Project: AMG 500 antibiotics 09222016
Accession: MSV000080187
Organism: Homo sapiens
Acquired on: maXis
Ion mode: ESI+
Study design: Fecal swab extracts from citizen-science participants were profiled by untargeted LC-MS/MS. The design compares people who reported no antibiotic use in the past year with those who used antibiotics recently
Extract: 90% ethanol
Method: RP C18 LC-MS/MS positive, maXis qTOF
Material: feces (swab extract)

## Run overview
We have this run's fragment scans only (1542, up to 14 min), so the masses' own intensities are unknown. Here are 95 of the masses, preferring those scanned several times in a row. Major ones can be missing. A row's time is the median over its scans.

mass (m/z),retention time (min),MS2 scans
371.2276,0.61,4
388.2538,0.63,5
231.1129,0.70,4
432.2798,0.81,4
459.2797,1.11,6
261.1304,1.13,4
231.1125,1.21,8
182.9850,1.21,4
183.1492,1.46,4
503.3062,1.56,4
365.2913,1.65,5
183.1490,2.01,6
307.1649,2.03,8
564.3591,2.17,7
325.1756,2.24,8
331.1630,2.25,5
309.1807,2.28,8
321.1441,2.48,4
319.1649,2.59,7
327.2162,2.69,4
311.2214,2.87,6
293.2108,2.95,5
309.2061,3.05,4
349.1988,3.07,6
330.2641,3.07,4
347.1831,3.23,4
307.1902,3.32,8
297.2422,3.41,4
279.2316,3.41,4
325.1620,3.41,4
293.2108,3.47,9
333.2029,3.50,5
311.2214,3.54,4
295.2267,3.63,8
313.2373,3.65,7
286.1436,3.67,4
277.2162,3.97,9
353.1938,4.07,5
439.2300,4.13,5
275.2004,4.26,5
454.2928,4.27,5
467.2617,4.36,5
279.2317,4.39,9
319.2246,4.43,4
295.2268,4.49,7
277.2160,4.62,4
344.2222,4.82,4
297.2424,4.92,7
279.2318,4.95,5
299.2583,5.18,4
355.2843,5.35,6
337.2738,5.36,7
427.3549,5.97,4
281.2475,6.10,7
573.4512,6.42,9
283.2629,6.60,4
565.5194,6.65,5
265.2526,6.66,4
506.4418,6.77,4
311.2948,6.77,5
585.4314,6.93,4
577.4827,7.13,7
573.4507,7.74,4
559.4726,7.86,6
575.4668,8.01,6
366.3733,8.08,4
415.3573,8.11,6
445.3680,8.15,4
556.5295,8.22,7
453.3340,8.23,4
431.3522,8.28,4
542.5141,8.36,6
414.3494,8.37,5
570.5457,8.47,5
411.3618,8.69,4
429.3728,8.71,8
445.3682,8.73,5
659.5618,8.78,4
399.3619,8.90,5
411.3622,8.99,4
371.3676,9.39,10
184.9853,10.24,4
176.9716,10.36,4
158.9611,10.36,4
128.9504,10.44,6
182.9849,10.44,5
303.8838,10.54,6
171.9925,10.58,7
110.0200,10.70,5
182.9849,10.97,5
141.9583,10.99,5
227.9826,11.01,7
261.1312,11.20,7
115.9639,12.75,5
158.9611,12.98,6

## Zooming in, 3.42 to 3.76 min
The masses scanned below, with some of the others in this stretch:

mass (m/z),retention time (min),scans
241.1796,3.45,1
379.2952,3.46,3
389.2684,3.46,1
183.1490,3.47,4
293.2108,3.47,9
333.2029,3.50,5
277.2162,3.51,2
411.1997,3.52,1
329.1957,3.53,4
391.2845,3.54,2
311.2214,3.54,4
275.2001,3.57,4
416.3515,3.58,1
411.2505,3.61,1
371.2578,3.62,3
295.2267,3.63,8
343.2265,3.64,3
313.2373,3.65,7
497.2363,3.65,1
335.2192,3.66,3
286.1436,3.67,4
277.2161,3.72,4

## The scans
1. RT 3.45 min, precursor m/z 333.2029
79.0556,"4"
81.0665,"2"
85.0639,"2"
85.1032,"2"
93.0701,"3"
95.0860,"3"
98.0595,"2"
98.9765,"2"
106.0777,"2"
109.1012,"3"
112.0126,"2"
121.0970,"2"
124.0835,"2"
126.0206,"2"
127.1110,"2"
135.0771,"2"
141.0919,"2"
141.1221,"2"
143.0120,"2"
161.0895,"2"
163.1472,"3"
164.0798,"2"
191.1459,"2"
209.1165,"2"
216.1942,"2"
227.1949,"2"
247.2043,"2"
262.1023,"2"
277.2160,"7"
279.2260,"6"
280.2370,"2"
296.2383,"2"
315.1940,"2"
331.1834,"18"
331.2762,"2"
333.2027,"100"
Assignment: Tentative composition C18H30NaO4+. This ion alone may not settle the call.

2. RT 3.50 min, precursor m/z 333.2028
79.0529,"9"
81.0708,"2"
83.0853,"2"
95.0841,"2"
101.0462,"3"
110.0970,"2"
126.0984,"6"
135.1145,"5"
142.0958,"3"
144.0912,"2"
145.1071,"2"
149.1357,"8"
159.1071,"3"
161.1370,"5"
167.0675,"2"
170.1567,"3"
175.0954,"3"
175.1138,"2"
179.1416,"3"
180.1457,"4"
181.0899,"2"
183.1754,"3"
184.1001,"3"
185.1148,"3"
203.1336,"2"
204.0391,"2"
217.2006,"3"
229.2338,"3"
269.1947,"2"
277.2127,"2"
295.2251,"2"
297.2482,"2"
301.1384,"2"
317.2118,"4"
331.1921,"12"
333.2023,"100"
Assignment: Composition C18H30NaO4+; not identified further. This ion alone may not settle the call.

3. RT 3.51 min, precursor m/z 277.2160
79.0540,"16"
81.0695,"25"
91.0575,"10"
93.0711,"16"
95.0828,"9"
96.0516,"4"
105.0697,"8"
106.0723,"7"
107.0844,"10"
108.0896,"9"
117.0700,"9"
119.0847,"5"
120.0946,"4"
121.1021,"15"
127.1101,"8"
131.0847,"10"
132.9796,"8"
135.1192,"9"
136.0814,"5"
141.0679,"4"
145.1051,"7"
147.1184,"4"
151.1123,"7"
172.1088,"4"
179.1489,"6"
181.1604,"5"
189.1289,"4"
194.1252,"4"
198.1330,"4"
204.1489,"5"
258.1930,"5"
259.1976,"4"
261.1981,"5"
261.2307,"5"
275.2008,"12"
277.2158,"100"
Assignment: Composition C18H29O2+; not identified further.

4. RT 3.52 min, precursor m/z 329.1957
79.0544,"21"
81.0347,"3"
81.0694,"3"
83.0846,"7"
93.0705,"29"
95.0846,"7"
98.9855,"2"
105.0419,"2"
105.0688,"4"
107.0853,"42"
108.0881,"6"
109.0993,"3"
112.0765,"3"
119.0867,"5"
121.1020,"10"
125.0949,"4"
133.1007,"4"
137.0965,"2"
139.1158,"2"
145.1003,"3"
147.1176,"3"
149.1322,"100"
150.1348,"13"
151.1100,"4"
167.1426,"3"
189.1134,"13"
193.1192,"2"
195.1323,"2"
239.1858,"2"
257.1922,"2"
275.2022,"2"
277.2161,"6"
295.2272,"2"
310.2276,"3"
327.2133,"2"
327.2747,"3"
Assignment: Likely formula C17H28O6 ([M+H]+, ion C17H29O6+). This scan alone may not settle the call.
Annotated peaks:
  79.0544 C6H7+
  83.0846 C6H11+
  93.0705 C7H9+
  95.0846 C7H11+
  107.0853 C8H11+
  125.0949 C8H13O+
  149.1322 C11H17+ (loss of C6H12O6)

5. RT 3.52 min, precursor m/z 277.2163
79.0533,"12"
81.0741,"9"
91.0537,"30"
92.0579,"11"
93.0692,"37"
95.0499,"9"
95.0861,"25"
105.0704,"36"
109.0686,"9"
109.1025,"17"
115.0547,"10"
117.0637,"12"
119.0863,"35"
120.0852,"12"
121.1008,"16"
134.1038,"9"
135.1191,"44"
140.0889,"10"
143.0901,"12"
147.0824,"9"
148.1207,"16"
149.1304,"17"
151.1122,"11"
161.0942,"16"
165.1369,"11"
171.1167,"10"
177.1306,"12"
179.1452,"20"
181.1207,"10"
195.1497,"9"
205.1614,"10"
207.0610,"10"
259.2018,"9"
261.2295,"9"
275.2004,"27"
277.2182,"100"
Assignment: By mass alone: 121.1008 C9H13+, 93.0692 C7H9+, 91.0537 C7H7+, 79.0533 C6H7+. Possible markers: 91.0537 (benzyl or tropylium).

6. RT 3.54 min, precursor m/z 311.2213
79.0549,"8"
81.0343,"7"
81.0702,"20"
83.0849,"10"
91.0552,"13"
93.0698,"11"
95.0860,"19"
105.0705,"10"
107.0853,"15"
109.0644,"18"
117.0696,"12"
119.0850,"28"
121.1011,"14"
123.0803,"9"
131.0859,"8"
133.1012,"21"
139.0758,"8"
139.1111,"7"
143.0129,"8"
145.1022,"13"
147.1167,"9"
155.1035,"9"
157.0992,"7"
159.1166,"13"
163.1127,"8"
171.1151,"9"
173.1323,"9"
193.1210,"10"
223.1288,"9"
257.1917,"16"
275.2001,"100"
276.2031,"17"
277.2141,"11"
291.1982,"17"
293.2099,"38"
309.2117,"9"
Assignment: Composition C18H31O4+; not identified further. Likely class: Fatty Acyls. This scan alone may not settle the call.
Annotated peaks:
  79.0549 C6H7+
  81.0702 C6H9+
  83.0849 C6H11+
  93.0698 C7H9+
  95.0860 C7H11+
  105.0705 C8H9+
  107.0853 C8H11+
  109.0644 C7H9O+
  117.0696 C9H9+
  119.0850 C9H11+ (loss of C9H20O4)
  121.1011 C9H13+ (loss of C9H18O4)
  123.0803 C8H11O+ (loss of C10H20O3)
  131.0859 C10H11+
  133.1012 C10H13+ (loss of C8H18O4)
  139.0758 C8H11O2+ (loss of C10H20O2)
  139.1111 C9H15O+ (loss of C9H16O3)
  147.1167 C11H15+ (loss of C7H16O4)
  159.1166 C12H15+
  193.1210 C12H17O2+ (loss of C6H14O2)
  275.2001 C18H27O2+ (loss of 2 H2O)
  293.2099 C18H29O3+ (loss of H2O)

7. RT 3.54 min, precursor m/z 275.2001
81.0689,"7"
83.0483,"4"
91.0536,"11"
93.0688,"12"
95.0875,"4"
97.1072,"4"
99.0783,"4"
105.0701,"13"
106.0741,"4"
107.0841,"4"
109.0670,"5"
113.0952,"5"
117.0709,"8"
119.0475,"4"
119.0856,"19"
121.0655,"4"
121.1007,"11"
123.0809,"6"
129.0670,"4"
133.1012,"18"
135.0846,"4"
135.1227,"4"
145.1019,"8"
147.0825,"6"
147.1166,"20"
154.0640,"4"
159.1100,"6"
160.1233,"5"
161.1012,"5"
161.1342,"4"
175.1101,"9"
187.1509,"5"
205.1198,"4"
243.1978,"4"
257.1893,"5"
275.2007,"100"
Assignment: Composition C18H27O2+; not identified further. Possibly formed in the source.

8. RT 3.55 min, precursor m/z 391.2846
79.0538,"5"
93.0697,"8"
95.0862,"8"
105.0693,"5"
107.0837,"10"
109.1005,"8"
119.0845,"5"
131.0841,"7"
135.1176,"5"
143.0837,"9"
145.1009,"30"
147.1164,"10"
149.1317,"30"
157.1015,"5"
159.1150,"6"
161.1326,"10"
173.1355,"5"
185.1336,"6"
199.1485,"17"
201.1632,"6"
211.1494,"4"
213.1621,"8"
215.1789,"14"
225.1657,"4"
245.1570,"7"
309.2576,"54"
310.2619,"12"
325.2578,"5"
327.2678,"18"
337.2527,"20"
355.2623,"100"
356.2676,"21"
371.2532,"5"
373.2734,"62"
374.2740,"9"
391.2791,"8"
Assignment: Level 2: 12-Ketolithocholic acid | C24H38O4 | [M+H]+ | CC(CCC(=O)O)C1CCC2C3CCC4CC(O)CCC4(C)C3CC(=O)C12C.
Annotated peaks:
  93.0697 C7H9+
  95.0862 C7H11+
  105.0693 C8H9+
  109.1005 C8H13+
  119.0845 C9H11+
  145.1009 C11H13+
  147.1164 C11H15+
  149.1317 C11H17+
  157.1015 C12H13+
  161.1326 C12H17+
  199.1485 C15H19+ (loss of C9H20O4)
  201.1632 C15H21+ (loss of C9H18O4)
  215.1789 C16H23+ (loss of C8H16O4)
  309.2576 C23H33+
  327.2678 C23H35O+ (loss of CH2O2 + H2O)
  337.2527 C24H33O+ (loss of 3 H2O)
  355.2623 C24H35O2+ (loss of 2 H2O)
  373.2734 C24H37O3+ (loss of H2O)

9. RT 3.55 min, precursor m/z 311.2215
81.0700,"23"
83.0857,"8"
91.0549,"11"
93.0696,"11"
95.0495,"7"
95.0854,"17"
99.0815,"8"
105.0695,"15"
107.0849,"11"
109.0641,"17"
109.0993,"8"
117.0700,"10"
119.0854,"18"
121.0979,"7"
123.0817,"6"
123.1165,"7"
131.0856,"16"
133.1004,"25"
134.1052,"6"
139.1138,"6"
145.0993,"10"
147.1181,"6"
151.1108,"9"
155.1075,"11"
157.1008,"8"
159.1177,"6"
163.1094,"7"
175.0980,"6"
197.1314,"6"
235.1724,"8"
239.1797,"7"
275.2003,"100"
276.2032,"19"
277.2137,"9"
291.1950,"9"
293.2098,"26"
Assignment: Composition C18H31O4+; not identified further. Likely class: Fatty Acyls.
Annotated peaks:
  81.0700 C6H9+
  83.0857 C6H11+
  91.0549 C7H7+
  93.0696 C7H9+
  95.0495 C6H7O+
  95.0854 C7H11+
  105.0695 C8H9+
  107.0849 C8H11+
  109.0641 C7H9O+
  117.0700 C9H9+
  119.0854 C9H11+ (loss of C9H20O4)
  123.1165 C9H15+ (loss of C9H16O4)
  131.0856 C10H11+
  133.1004 C10H13+ (loss of C8H18O4)
  151.1108 C10H15O+ (loss of C8H16O3)
  157.1008 C12H13+
  197.1314 C15H17+
  239.1797 C18H23+
  275.2003 C18H27O2+ (loss of 2 H2O)
  293.2098 C18H29O3+ (loss of H2O)

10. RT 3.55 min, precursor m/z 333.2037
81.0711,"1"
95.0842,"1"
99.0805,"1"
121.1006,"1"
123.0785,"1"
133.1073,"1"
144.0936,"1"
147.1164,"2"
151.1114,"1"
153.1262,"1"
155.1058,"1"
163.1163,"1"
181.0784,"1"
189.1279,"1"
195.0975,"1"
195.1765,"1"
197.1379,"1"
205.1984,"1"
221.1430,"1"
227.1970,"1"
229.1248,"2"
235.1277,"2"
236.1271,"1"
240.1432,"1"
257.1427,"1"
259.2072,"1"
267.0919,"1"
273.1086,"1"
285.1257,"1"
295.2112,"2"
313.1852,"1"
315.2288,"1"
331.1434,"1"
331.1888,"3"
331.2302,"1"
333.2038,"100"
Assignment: Tentative composition C18H30NaO4+.

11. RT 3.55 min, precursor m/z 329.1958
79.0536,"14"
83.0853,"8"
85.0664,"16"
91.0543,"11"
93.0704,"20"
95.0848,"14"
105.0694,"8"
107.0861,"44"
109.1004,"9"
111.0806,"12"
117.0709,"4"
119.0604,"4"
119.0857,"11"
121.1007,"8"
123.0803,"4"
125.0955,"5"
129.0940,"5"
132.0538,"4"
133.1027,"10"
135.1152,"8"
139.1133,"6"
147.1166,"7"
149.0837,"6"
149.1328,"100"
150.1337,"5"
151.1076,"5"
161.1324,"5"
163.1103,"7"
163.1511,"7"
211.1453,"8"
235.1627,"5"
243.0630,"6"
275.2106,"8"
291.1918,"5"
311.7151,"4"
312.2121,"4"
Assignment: Tentative composition C17H29O6+.
Annotated peaks:
  79.0536 C6H7+
  83.0853 C6H11+
  91.0543 C7H7+
  93.0704 C7H9+
  95.0848 C7H11+
  105.0694 C8H9+
  107.0861 C8H11+
  109.1004 C8H13+
  111.0806 C7H11O+
  119.0857 C9H11+
  121.1007 C9H13+
  123.0803 C8H11O+
  125.0955 C8H13O+
  147.1166 C11H15+ (loss of C6H14O6)
  149.1328 C11H17+ (loss of C6H12O6)
  161.1324 C12H17+ (loss of C5H12O6)

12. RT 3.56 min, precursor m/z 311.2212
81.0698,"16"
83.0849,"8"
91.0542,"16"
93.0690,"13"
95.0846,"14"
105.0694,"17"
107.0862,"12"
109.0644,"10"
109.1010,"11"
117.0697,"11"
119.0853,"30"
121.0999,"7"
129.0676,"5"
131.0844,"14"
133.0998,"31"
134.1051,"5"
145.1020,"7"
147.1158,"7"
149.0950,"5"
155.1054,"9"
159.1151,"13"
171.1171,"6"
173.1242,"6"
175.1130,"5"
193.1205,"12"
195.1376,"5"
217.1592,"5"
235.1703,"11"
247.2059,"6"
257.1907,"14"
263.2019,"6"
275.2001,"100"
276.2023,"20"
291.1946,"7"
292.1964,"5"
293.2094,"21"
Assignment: Composition C18H31O4+; not identified further.
Annotated peaks:
  81.0698 C6H9+
  83.0849 C6H11+
  91.0542 C7H7+
  93.0690 C7H9+
  95.0846 C7H11+
  105.0694 C8H9+
  107.0862 C8H11+
  109.0644 C7H9O+
  109.1010 C8H13+
  117.0697 C9H9+
  119.0853 C9H11+ (loss of C9H20O4)
  131.0844 C10H11+
  147.1158 C11H15+ (loss of C7H16O4)
  149.0950 C10H13O+ (loss of C8H18O3)
  155.1054 C9H15O2+ (loss of C9H16O2)
  171.1171 C13H15+
  195.1376 C12H19O2+ (loss of C6H12O2)
  247.2059 C17H27O+ (loss of CH2O2 + H2O)
  275.2001 C18H27O2+ (loss of 2 H2O)
  293.2094 C18H29O3+ (loss of H2O)

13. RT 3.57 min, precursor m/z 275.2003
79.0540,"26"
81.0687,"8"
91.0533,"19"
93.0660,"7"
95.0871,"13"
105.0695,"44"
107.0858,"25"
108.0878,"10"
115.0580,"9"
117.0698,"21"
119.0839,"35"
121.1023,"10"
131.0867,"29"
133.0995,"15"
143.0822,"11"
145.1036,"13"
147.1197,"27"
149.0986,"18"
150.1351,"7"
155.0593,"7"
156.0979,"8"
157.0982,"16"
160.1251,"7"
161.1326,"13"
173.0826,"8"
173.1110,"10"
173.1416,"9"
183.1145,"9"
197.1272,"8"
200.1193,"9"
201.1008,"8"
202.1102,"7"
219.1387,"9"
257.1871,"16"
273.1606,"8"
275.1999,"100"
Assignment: Composition C18H27O2+; not identified further. This scan alone may not settle the call.

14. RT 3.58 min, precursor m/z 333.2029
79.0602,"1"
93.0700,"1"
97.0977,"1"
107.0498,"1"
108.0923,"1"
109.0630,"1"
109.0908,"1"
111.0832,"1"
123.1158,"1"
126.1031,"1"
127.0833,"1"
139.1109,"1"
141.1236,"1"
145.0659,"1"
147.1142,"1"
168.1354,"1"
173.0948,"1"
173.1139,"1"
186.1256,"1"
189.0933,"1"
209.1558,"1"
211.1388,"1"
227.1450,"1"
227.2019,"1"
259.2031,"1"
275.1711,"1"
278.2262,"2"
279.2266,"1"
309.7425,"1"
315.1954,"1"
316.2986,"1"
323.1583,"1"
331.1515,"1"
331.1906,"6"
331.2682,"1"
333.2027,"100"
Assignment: Composition C18H30NaO4+; not identified further. This ion alone may not settle the call.

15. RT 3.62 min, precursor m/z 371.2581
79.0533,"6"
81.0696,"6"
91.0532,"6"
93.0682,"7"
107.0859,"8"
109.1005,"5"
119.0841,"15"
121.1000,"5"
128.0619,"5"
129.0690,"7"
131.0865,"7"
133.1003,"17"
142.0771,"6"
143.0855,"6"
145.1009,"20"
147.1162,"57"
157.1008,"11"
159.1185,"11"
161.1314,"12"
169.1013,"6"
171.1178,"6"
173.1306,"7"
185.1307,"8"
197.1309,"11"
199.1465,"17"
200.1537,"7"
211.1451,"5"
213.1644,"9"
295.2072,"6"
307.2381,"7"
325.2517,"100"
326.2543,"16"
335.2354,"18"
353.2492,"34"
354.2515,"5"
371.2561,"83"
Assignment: Composition C24H35O3+; not identified further. Likely class: Steroids and steroid derivatives.
Annotated peaks:
  79.0533 C6H7+
  81.0696 C6H9+
  91.0532 C7H7+
  107.0859 C8H11+
  109.1005 C8H13+
  121.1000 C9H13+
  129.0690 C10H9+
  133.1003 C10H13+
  143.0855 C11H11+
  145.1009 C11H13+
  147.1162 C11H15+
  157.1008 C12H13+
  161.1314 C12H17+
  169.1013 C13H13+
  325.2517 C23H33O+ (loss of CH2O2)
  335.2354 C24H31O+ (loss of 2 H2O)
  371.2561 precursor
Possible structures (probability):
  3,12-Diketocholanic acid, CC(CCC(=O)O)C1CCC2C3CCC4CC(=O)CCC4(C)C3CC(=O)C12C as [M+H-H2O]+: 0.38
  3-alpha-7-beta-12-keto, CC(CCC(=O)O)C1CCC2C3C(O)CC4CC(O)CCC4(C)C3CC(=O)C12C as [M+H-2H2O]+: 0.03
  none of these: 0.59

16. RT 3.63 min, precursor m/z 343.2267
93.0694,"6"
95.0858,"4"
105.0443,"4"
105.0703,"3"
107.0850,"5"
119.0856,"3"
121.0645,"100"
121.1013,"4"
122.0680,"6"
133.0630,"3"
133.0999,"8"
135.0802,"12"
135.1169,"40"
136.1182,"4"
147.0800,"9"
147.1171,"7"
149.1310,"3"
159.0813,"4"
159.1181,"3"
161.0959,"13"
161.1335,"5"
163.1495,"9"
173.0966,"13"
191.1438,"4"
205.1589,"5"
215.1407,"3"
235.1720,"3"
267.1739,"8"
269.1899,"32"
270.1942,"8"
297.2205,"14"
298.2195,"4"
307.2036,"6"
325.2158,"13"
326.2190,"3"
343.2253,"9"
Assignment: Likely formula C22H30O3 ([M+H]+, ion C22H31O3+). Likely class: Steroids and steroid derivatives.
Annotated peaks:
  93.0694 C7H9+
  107.0850 C8H11+
  121.0645 C8H9O+
  121.1013 C9H13+
  135.0802 C9H11O+
  135.1169 C10H15+
  147.0800 C10H11O+ (loss of C12H20O2)
  147.1171 C11H15+ (loss of C11H16O3)
  161.0959 C11H13O+ (loss of C11H18O2)
  173.0966 C12H13O+ (loss of C10H18O2)
  205.1589 C14H21O+ (loss of C8H10O2)
  267.1739 C19H23O+ (loss of C3H8O2)
  269.1899 C19H25O+ (loss of C3H6O2)
  297.2205 C21H29O+ (loss of CH2O2)
  307.2036 C22H27O+ (loss of 2 H2O)
  325.2158 C22H29O2+ (loss of H2O)
  343.2253 precursor
Possible structures for C22H30O3 [M+H]+ (probability):
  3-oxo-23,24-bisnorchola-1,4-dien-22-oate, CC(C(=O)O)C1CCC2C3CCC4=CC(=O)C=CC4(C)C3CCC12C: 0.34
  none of these: 0.66

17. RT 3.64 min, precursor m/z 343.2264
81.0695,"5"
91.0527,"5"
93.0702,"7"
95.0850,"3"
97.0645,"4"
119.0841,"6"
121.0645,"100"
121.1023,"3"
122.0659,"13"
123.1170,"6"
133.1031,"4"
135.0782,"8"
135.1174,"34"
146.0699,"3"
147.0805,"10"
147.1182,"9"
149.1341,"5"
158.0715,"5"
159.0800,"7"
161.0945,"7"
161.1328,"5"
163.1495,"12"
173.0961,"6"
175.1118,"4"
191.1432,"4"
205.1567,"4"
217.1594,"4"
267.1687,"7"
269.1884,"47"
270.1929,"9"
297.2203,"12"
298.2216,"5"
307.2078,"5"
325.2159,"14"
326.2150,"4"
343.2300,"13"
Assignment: Likely formula C22H30O3 ([M+H]+, ion C22H31O3+). Likely class: Steroids and steroid derivatives.
Annotated peaks:
  81.0695 C6H9+
  93.0702 C7H9+
  121.0645 C8H9O+
  123.1170 C9H15+
  135.1174 C10H15+
  147.0805 C10H11O+ (loss of C12H20O2)
  159.0800 C11H11O+ (loss of C11H20O2)
  161.1328 C12H17+ (loss of C10H14O3)
  173.0961 C12H13O+ (loss of C10H18O2)
  191.1432 C13H19O+ (loss of C9H12O2)
  269.1884 C19H25O+ (loss of C3H6O2)
  297.2203 C21H29O+ (loss of CH2O2)
  325.2159 C22H29O2+ (loss of H2O)
  343.2300 precursor
Possible structures for C22H30O3 [M+H]+ (probability):
  3-oxo-23,24-bisnorchola-1,4-dien-22-oate, CC(C(=O)O)C1CCC2C3CCC4=CC(=O)C=CC4(C)C3CCC12C: 0.34
  none of these: 0.66

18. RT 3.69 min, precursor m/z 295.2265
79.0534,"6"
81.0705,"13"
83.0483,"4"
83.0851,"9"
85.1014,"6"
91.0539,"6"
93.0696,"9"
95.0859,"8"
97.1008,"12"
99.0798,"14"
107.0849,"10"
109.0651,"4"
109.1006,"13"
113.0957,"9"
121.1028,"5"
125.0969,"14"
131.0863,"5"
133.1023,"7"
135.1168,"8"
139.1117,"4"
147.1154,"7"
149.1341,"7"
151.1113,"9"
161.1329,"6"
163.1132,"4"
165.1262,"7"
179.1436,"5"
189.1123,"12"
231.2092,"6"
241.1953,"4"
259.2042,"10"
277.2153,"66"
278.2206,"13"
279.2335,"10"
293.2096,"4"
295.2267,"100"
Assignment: Composition C18H31O3+; not identified further.
Annotated peaks:
  79.0534 C6H7+
  81.0705 C6H9+
  83.0483 C5H7O+
  83.0851 C6H11+
  85.1014 C6H13+
  91.0539 C7H7+
  93.0696 C7H9+
  95.0859 C7H11+
  97.1008 C7H13+ (loss of C11H18O3)
  99.0798 C6H11O+ (loss of C12H20O2)
  107.0849 C8H11+ (loss of C10H20O3)
  109.0651 C7H9O+ (loss of C11H22O2)
  109.1006 C8H13+ (loss of C10H18O3)
  113.0957 C7H13O+ (loss of C11H18O2)
  135.1168 C10H15+ (loss of C8H16O3)
  139.1117 C9H15O+ (loss of C9H16O2)
  151.1113 C10H15O+ (loss of C8H16O2)
  161.1329 C12H17+ (loss of C6H14O3)
  165.1262 C11H17O+ (loss of C7H14O2)
  179.1436 C12H19O+ (loss of C6H12O2)
  231.2092 C17H27+ (loss of CH2O2 + H2O)
  241.1953 C18H25+ (loss of 3 H2O)
  259.2042 C18H27O+ (loss of 2 H2O)
  277.2153 C18H29O2+ (loss of H2O)
  295.2267 precursor

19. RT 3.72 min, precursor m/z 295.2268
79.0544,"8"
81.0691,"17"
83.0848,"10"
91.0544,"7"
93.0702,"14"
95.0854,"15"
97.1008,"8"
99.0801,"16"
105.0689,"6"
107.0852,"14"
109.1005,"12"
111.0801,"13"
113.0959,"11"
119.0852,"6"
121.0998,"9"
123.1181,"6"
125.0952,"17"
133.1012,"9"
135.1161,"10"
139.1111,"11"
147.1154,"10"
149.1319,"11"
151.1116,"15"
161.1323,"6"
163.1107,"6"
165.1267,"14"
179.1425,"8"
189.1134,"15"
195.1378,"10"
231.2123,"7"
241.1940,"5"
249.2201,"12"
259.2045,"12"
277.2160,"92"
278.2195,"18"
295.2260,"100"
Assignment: Composition C18H31O3+; not identified further.
Annotated peaks:
  79.0544 C6H7+
  81.0691 C6H9+
  83.0848 C6H11+
  91.0544 C7H7+
  93.0702 C7H9+
  95.0854 C7H11+
  97.1008 C7H13+ (loss of C11H18O3)
  99.0801 C6H11O+ (loss of C12H20O2)
  105.0689 C8H9+ (loss of C10H22O3)
  107.0852 C8H11+ (loss of C10H20O3)
  109.1005 C8H13+ (loss of C10H18O3)
  111.0801 C7H11O+ (loss of C11H20O2)
  113.0959 C7H13O+ (loss of C11H18O2)
  119.0852 C9H11+ (loss of C9H20O3)
  125.0952 C8H13O+ (loss of C10H18O2)
  133.1012 C10H13+ (loss of C8H18O3)
  135.1161 C10H15+ (loss of C8H16O3)
  139.1111 C9H15O+ (loss of C9H16O2)
  149.1319 C11H17+ (loss of C7H14O3)
  151.1116 C10H15O+ (loss of C8H16O2)
  161.1323 C12H17+ (loss of C6H14O3)
  163.1107 C11H15O+ (loss of C7H16O2)
  165.1267 C11H17O+ (loss of C7H14O2)
  179.1425 C12H19O+ (loss of C6H12O2)
  195.1378 C12H19O2+ (loss of C6H12O)
  241.1940 C18H25+ (loss of 3 H2O)
  249.2201 C17H29O+ (loss of CH2O2)
  259.2045 C18H27O+ (loss of 2 H2O)
  277.2160 C18H29O2+ (loss of H2O)
  295.2260 precursor

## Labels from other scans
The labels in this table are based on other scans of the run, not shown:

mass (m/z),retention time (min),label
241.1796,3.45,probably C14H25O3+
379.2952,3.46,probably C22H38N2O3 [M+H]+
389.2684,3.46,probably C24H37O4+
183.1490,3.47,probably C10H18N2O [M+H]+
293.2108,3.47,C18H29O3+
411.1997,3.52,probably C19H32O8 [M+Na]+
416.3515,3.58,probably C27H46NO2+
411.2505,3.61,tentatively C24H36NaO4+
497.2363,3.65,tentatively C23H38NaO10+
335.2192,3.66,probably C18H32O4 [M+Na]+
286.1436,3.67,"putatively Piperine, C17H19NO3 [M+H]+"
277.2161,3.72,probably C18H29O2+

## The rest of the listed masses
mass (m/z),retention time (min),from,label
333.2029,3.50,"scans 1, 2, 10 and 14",tentatively C18H30NaO4+
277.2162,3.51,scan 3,probably C18H29O2+
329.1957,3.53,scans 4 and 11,probably C17H28O6 [M+H]+
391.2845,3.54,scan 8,"putatively 12-Ketolithocholic acid, C24H38O4 [M+H]+"
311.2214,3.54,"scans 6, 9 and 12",probably C18H31O4+
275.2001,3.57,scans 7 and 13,probably C18H27O2+
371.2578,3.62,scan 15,C24H35O3+
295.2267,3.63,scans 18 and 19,C18H31O3+
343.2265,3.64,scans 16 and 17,probably C22H30O3 [M+H]+
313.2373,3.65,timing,probably [M+H]+ of the molecule that gives 335.2192 (C18H32O4)

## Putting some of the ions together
- At 3.66 min, 2 masses probably come from one molecule, C18H32O4: 335.2192 [M+Na]+ and 313.2373 [M+H]+.